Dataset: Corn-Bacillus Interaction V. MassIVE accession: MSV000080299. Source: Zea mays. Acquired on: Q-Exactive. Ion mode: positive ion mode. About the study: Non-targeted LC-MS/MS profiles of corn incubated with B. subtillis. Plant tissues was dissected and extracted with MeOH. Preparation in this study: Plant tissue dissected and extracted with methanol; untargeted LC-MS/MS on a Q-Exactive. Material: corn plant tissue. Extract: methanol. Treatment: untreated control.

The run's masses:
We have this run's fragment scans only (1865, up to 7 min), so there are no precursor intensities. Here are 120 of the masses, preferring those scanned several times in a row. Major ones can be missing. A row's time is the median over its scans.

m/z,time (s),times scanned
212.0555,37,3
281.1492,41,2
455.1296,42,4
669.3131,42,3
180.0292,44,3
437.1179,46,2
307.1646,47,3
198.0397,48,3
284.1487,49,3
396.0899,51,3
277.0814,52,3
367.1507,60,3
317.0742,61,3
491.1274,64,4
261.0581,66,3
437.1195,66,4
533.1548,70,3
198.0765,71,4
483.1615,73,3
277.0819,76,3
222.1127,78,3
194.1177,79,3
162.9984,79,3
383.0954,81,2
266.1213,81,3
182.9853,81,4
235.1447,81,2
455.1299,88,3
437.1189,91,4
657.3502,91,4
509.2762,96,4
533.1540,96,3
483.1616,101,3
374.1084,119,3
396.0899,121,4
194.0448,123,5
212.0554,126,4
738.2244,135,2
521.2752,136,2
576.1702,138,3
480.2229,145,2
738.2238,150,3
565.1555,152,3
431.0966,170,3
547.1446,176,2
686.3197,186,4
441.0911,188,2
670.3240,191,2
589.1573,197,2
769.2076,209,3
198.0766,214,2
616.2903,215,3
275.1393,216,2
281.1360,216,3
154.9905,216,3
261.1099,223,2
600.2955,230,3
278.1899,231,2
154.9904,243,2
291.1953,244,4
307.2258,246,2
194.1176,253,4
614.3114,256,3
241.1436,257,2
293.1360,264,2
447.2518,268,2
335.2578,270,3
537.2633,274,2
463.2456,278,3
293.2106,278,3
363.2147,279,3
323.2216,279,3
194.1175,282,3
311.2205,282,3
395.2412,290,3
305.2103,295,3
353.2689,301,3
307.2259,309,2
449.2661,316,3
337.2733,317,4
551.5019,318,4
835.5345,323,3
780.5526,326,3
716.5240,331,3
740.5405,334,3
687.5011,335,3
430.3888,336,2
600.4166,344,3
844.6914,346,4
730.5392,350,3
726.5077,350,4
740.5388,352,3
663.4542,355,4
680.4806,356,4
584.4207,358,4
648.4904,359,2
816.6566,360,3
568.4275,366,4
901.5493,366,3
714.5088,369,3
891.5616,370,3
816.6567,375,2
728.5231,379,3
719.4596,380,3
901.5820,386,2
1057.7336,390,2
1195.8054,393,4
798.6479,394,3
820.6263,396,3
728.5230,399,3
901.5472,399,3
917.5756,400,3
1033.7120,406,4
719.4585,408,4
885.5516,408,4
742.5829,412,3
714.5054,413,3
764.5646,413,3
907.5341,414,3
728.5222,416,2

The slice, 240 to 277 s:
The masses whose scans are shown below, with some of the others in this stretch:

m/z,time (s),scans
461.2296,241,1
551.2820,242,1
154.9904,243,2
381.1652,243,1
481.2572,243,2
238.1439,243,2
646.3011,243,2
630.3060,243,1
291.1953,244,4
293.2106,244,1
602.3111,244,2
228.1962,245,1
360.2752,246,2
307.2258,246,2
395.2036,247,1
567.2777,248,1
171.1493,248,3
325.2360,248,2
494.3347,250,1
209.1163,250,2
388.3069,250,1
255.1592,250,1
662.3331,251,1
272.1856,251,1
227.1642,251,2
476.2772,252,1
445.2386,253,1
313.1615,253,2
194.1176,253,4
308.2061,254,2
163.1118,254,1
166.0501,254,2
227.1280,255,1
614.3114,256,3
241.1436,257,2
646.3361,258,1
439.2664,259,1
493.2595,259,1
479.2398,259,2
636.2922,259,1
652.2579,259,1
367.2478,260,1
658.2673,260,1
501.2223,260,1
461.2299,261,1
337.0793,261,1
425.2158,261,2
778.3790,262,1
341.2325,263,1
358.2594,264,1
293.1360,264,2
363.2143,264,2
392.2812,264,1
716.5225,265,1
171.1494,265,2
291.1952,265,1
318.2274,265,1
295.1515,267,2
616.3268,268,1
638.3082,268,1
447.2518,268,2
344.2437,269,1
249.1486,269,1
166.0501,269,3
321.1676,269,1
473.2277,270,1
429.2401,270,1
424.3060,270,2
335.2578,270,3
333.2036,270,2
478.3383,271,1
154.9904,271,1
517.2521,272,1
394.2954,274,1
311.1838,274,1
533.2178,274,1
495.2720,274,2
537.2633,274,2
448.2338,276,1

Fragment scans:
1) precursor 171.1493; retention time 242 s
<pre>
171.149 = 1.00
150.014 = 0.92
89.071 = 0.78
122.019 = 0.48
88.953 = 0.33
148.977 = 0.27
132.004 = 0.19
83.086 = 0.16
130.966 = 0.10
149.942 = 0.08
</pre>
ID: Best ion formula, uncertain: C9H19N2O+. This spectrum alone may not be enough to confirm it. Some main peaks are unassigned, so the spectrum may be mixed.

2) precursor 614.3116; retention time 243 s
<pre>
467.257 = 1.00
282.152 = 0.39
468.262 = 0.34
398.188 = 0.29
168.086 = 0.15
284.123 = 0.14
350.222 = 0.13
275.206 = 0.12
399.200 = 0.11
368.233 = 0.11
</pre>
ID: C29H48N3O9S+; most likely C29H47N3O9S as [M+H]+. No structure assigned. This scan alone may not settle the call.

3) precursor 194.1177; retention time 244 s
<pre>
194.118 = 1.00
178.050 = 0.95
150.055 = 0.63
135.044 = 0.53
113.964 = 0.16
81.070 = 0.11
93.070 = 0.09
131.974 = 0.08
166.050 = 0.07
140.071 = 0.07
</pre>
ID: Mass differences fit C3H9N to 135.044. Fragments: 150.055 C8H8NO2+, 135.044 C8H7O2+, 81.070 C6H9+. The ion is C11H16NO2+.

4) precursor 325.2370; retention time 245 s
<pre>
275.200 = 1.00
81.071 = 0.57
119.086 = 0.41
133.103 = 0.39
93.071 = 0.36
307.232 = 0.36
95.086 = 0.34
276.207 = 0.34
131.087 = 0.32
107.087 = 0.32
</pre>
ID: C19H33O4+; most likely C19H32O4 as [M+H]+. No structure assigned. This scan alone may not settle the call.

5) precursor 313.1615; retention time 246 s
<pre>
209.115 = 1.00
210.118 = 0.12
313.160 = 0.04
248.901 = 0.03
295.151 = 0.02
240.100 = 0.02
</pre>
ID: No annotation.

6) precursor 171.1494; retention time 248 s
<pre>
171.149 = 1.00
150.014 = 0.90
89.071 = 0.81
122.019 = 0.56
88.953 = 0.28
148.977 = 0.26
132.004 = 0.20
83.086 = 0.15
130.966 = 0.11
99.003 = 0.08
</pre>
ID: Best ion formula, uncertain: C9H19N2O+. This spectrum alone may not be enough to confirm it. Some main peaks are unassigned, so the spectrum may be mixed.

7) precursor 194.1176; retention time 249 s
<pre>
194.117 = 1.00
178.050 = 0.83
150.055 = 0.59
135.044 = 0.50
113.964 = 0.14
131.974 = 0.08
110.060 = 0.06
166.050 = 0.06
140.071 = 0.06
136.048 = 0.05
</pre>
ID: Mass differences fit C3H9N to 135.044. Peaks explained: 150.055 C8H8NO2+, 135.044 C8H7O2+. The ion is C11H16NO2+.

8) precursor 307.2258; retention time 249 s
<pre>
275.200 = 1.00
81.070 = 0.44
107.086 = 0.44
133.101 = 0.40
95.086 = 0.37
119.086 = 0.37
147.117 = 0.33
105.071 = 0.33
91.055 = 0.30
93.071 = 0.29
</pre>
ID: Comes out with scan 4, and the two masses fit one molecule, C19H32O4, as [M+H]+ there and [M+H-H2O]+ here. From this scan alone: Mass differences fit CH4O to 275.200. Formula candidates: C19H31O3+ 0.85. Under C19H31O3+: assigned ions: 275.200 C18H27O2+, 133.101 C10H13+, 119.086 C9H11+, 107.086 C8H11+, 95.086 C7H11+, 81.070 C6H9+.

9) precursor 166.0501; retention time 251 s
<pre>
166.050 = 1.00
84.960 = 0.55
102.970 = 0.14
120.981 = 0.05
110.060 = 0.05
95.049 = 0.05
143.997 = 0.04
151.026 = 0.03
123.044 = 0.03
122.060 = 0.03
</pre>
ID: Likely calcium adduct ion: CaC2H12N3O3+.

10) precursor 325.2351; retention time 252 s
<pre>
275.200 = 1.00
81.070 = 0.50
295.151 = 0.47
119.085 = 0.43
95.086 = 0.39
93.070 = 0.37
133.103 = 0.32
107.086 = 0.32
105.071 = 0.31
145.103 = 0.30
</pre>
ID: Assigned product ions: 275.200 C18H27O2+, 119.085 C9H11+, 95.086 C7H11+, 81.070 C6H9+. The ion is C19H33O4+.

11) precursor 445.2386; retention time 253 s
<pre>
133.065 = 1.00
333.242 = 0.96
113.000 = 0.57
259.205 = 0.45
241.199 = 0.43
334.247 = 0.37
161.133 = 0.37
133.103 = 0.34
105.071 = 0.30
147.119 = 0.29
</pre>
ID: Fragments: 333.242 C21H33O3+, 133.065 C9H9O+. C22H38O7P+; most likely C22H37O7P as [M+H]+. No structure assigned.
Candidates for C22H37O7P [M+H]+, with the chance of each: CCC=CCC=CCC=CCC=CCCCCC(=O)OCC(O)COP(=O)(O)OC (in silico) 0.08; CCC=CCC=CCC=CCC=CCCCCC(=O)OC(CO)COP(=O)(O)OC (in silico) 0.03; other 0.89

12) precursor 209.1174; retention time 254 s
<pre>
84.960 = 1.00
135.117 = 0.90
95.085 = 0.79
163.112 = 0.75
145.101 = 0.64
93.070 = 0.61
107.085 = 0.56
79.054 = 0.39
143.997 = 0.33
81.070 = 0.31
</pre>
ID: Mass differences fit CH2O2 to 163.112, CH2O2 + H2O to 145.101, C2H2O3 to 135.117. Assigned ions: 163.112 C11H15O+, 145.101 C11H13+, 135.117 C10H15+, 107.085 C8H11+, 95.085 C7H11+, 93.070 C7H9+. The ion is C12H17O3+.

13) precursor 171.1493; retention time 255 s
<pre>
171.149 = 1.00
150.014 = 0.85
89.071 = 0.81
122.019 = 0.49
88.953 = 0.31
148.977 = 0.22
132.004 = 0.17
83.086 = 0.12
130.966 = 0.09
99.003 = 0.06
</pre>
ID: Best ion formula, uncertain: C9H19N2O+. This spectrum alone may not be enough to confirm it. Some main peaks are unassigned, so the spectrum may be mixed.

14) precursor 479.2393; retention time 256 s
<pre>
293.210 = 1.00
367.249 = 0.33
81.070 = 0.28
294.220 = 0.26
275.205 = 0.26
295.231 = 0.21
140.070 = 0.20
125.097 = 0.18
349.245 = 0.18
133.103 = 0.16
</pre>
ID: By mass alone: 81.070 C6H9+.

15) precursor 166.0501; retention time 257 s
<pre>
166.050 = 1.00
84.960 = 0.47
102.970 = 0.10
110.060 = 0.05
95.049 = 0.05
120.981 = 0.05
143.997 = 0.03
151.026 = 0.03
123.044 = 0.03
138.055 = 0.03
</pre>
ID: Likely calcium adduct ion: CaC2H12N3O3+.

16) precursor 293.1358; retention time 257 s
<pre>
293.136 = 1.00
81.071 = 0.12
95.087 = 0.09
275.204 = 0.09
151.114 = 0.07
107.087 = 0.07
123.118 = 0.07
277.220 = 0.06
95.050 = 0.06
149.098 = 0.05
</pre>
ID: Best ion formula, uncertain: C14H22NaO5+. This scan alone may not settle the call.

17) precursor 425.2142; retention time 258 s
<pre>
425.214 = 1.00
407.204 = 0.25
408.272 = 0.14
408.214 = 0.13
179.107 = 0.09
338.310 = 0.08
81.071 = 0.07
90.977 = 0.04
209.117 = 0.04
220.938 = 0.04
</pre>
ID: Mass differences fit H2O to 407.204. Fragments: 407.204 C20H32NaO7+, 179.107 C11H15O2+. Best ion formula, uncertain: C20H34NaO8+.

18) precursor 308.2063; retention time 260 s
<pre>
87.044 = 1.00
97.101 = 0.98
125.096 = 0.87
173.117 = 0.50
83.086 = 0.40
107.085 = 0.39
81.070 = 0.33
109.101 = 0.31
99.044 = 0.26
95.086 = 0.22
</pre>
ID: Formula candidates: C14H30NO6+ 0.58. If right, neutral C14H26O6, [M+NH4]+. Under C14H30NO6+: peaks explained: 173.117 C9H17O3+, 125.096 C8H13O+, 97.101 C7H13+, 87.044 C4H7O2+.

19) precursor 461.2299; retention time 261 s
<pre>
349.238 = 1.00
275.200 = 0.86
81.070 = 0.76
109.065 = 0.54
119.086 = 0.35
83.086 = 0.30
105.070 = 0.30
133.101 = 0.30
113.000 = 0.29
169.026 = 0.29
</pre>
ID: By mass alone: 133.101 C10H13+, 119.086 C9H11+, 105.070 C8H9+, 83.086 C6H11+, 81.070 C6H9+.

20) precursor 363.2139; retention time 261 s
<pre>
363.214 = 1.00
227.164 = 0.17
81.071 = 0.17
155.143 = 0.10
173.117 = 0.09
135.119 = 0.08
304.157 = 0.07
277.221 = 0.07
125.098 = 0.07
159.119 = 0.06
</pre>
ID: Best ion formula, uncertain: C19H32NaO5+. Another ion of the same compound would help confirm this.

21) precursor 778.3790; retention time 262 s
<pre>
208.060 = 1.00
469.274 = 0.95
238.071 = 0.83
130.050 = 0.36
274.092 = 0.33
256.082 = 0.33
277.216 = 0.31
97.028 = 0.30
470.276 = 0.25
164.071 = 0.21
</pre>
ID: By mass alone: 130.050 C5H8NO3+.

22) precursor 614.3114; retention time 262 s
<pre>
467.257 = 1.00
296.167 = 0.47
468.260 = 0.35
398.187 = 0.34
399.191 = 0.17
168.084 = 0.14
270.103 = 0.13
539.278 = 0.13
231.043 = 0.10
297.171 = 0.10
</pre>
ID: Mass differences fit C2H5NO2 to 539.278. C29H48N3O9S+; most likely C29H47N3O9S as [M+H]+. No structure assigned. Another ion of the same compound would help confirm this.

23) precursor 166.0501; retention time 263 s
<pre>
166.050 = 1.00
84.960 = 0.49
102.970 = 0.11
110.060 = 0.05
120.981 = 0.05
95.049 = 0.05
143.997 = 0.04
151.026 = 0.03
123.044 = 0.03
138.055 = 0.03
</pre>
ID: Likely calcium adduct ion: CaC2H12N3O3+.

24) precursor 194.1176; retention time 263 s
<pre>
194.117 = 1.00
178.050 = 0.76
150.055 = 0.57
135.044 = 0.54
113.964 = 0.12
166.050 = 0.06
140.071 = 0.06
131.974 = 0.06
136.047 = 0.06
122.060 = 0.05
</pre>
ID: Mass differences fit C3H9N to 135.044. C11H16NO2+; most likely C11H15NO2 as [M+H]+. No structure assigned.

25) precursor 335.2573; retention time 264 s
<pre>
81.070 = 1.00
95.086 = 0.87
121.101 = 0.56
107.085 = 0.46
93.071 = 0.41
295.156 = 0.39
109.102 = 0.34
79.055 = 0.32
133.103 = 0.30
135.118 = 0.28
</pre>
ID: Formula candidates: C21H35O3+ 0.70. Under C21H35O3+: peaks explained: 95.086 C7H11+, 81.070 C6H9+.

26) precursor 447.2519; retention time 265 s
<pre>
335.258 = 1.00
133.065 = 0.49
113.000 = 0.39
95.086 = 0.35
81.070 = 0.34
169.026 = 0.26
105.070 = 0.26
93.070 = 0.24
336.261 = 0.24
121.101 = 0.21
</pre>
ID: C22H40O7P+; most likely C22H39O7P as [M+H]+. No structure assigned. Likely class: Glycerophospholipids.
Candidates for C22H39O7P [M+H]+, with the chance of each: CCC=CCC=CCC=CCCCCCCCC(=O)OCC(O)COP(=O)(O)OC (in silico) 0.11; CCC=CCC=CCC=CCCCCCCCC(=O)OC(CO)COP(=O)(O)OC (in silico) 0.04; other 0.85

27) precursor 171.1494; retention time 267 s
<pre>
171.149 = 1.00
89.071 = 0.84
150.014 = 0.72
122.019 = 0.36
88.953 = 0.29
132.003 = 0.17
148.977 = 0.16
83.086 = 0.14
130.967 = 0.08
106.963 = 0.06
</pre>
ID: Best ion formula, uncertain: C9H19N2O+. This spectrum alone may not be enough to confirm it.

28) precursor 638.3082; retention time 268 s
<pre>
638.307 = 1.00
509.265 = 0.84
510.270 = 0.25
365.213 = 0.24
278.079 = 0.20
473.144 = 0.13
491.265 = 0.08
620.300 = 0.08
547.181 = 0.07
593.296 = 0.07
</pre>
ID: Ion C32H41FN7O6+; neutral C32H40FN7O6, RDBE 16; structure open.

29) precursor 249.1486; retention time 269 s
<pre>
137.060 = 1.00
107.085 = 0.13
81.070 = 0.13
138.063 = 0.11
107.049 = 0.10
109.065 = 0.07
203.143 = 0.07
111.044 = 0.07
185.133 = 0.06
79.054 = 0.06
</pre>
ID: Assigned product ions: 137.060 C8H9O2+, 107.085 C8H11+. The ion is C15H21O3+.

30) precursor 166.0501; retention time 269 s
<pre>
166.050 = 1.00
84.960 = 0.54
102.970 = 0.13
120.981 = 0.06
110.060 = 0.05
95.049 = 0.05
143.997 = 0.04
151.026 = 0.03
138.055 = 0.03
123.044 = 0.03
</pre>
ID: Likely calcium adduct ion: CaC2H12N3O3+.

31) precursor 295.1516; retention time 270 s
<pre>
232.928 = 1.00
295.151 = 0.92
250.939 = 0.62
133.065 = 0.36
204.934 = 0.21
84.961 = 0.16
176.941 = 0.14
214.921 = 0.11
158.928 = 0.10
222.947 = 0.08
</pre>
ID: C14H24NaO5+; most likely C14H24O5 as [M+Na]+. No structure assigned. Some main peaks are unassigned, so the spectrum may be mixed.

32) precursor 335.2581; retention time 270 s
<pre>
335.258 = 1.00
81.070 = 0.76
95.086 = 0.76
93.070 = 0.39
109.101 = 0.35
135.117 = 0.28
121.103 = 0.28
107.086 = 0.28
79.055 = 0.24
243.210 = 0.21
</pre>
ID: Fragments: 135.117 C10H15+, 109.101 C8H13+, 107.086 C8H11+, 95.086 C7H11+, 93.070 C7H9+, 81.070 C6H9+. Tentatively the lipid MG 18:3 (C21H36O4, [M+H-H2O]+).

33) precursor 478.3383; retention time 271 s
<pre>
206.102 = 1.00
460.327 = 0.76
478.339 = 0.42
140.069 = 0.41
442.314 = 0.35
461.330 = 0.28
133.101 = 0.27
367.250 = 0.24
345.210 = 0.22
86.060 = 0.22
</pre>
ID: Mass differences fit H2O to 460.327. Fragment formulas: 460.327 C24H46NO7+, 442.314 C24H44NO6+, 206.102 C8H16NO5+. C24H48NO8+; most likely C24H47NO8 as [M+H]+. No structure assigned.

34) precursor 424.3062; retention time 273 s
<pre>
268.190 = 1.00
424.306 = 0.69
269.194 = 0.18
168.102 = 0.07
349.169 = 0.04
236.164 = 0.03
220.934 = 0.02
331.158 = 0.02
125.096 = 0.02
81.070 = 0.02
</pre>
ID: The ion is C24H42NO5+. Another ion of the same compound would help confirm this.

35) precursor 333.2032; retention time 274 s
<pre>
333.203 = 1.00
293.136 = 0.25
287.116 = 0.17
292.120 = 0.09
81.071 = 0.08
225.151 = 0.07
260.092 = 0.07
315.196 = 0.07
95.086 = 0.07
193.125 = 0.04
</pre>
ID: Best ion formula, uncertain: C18H30NaO4+. This scan alone may not settle the call.

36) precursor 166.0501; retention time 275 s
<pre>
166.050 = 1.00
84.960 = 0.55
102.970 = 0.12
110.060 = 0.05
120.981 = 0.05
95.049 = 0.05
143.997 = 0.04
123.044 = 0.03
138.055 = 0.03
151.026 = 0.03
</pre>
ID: Likely calcium adduct ion: CaC2H12N3O3+.

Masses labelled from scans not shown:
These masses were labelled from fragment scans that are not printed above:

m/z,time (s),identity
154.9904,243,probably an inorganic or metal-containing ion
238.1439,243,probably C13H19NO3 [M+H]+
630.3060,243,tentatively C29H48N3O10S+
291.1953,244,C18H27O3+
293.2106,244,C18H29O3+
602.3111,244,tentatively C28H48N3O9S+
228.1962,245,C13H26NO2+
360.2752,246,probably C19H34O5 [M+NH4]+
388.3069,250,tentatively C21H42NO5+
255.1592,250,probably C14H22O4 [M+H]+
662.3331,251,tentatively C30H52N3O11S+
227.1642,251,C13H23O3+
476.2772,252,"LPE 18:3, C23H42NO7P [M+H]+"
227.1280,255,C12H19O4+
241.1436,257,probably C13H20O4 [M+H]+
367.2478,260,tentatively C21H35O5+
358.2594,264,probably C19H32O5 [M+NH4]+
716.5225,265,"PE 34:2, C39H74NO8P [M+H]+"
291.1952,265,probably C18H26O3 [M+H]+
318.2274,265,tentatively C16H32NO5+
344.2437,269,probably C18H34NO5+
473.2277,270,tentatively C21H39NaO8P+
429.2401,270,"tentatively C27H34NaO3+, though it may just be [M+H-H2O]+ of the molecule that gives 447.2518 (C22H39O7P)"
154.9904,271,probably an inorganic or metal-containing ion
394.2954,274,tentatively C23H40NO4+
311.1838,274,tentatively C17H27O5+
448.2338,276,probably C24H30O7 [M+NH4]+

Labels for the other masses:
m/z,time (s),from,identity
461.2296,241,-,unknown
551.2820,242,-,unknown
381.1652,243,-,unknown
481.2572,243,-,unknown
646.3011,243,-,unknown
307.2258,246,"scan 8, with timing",probably [M+H-H2O]+ of the molecule that gives 325.2360 (C19H32O4)
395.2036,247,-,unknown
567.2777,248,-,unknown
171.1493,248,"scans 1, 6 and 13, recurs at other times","tentatively C9H19N2O+ (the spectrum may be mixed) (perhaps background, or a peak's tail)"
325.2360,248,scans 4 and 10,probably C19H32O4 [M+H]+
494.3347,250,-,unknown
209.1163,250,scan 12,C12H17O3+
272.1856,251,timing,probably [M+NH4]+ of the molecule that gives 255.1592 (C14H22O4)
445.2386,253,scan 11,probably C22H37O7P [M+H]+
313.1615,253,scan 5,unknown
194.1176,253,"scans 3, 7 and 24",probably C11H15NO2 [M+H]+
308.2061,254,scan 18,unknown
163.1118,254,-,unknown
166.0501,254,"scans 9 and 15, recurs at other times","probably a calcium adduct ion (perhaps background, or a peak's tail)"
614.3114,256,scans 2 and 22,probably C29H47N3O9S [M+H]+
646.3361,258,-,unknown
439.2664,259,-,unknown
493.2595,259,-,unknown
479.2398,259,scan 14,unknown
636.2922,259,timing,probably [M+Na]+ of the molecule that gives 614.3114 (C29H47N3O9S)
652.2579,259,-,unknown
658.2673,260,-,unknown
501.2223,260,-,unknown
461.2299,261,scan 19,unknown
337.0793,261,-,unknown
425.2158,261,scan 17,tentatively C20H34NaO8+
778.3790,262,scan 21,unknown
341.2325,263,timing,probably [M+H]+ of the molecule that gives 358.2594 (C19H32O5)
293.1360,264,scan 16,tentatively C14H22NaO5+
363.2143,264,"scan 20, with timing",probably [M+Na]+ of the molecule that gives 358.2594 (C19H32O5)
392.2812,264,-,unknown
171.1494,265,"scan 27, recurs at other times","tentatively C9H19N2O+ (perhaps background, or a peak's tail)"
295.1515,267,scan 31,probably C14H24O5 [M+Na]+ (the spectrum may be mixed)
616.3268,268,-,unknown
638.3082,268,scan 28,C32H41FN7O6+
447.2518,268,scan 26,probably C22H39O7P [M+H]+
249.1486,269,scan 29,C15H21O3+
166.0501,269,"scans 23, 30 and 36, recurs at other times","probably a calcium adduct ion (perhaps background, or a peak's tail)"
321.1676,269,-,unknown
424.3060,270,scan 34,probably C24H42NO5+
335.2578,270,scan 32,"tentatively MG 18:3, C21H36O4 [M+H-H2O]+"
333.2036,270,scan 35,tentatively C18H30NaO4+
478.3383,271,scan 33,probably C24H47NO8 [M+H]+
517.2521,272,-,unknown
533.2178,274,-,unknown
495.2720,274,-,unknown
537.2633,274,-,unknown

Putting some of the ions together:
- At 248 s, 2 masses probably come from one molecule, C19H32O4: 325.2360 [M+H]+ and 307.2258 [M+H-H2O]+.
- At 250 s, 2 masses probably come from one molecule, C14H22O4: 255.1592 [M+H]+ and 272.1856 [M+NH4]+.
- At 256 s, 2 masses probably come from one molecule, C29H47N3O9S: 614.3114 [M+H]+ and 636.2922 [M+Na]+.
- At 264 s, 3 masses probably come from one molecule, C19H32O5: 358.2594 [M+NH4]+, 341.2325 [M+H]+ and 363.2143 [M+Na]+.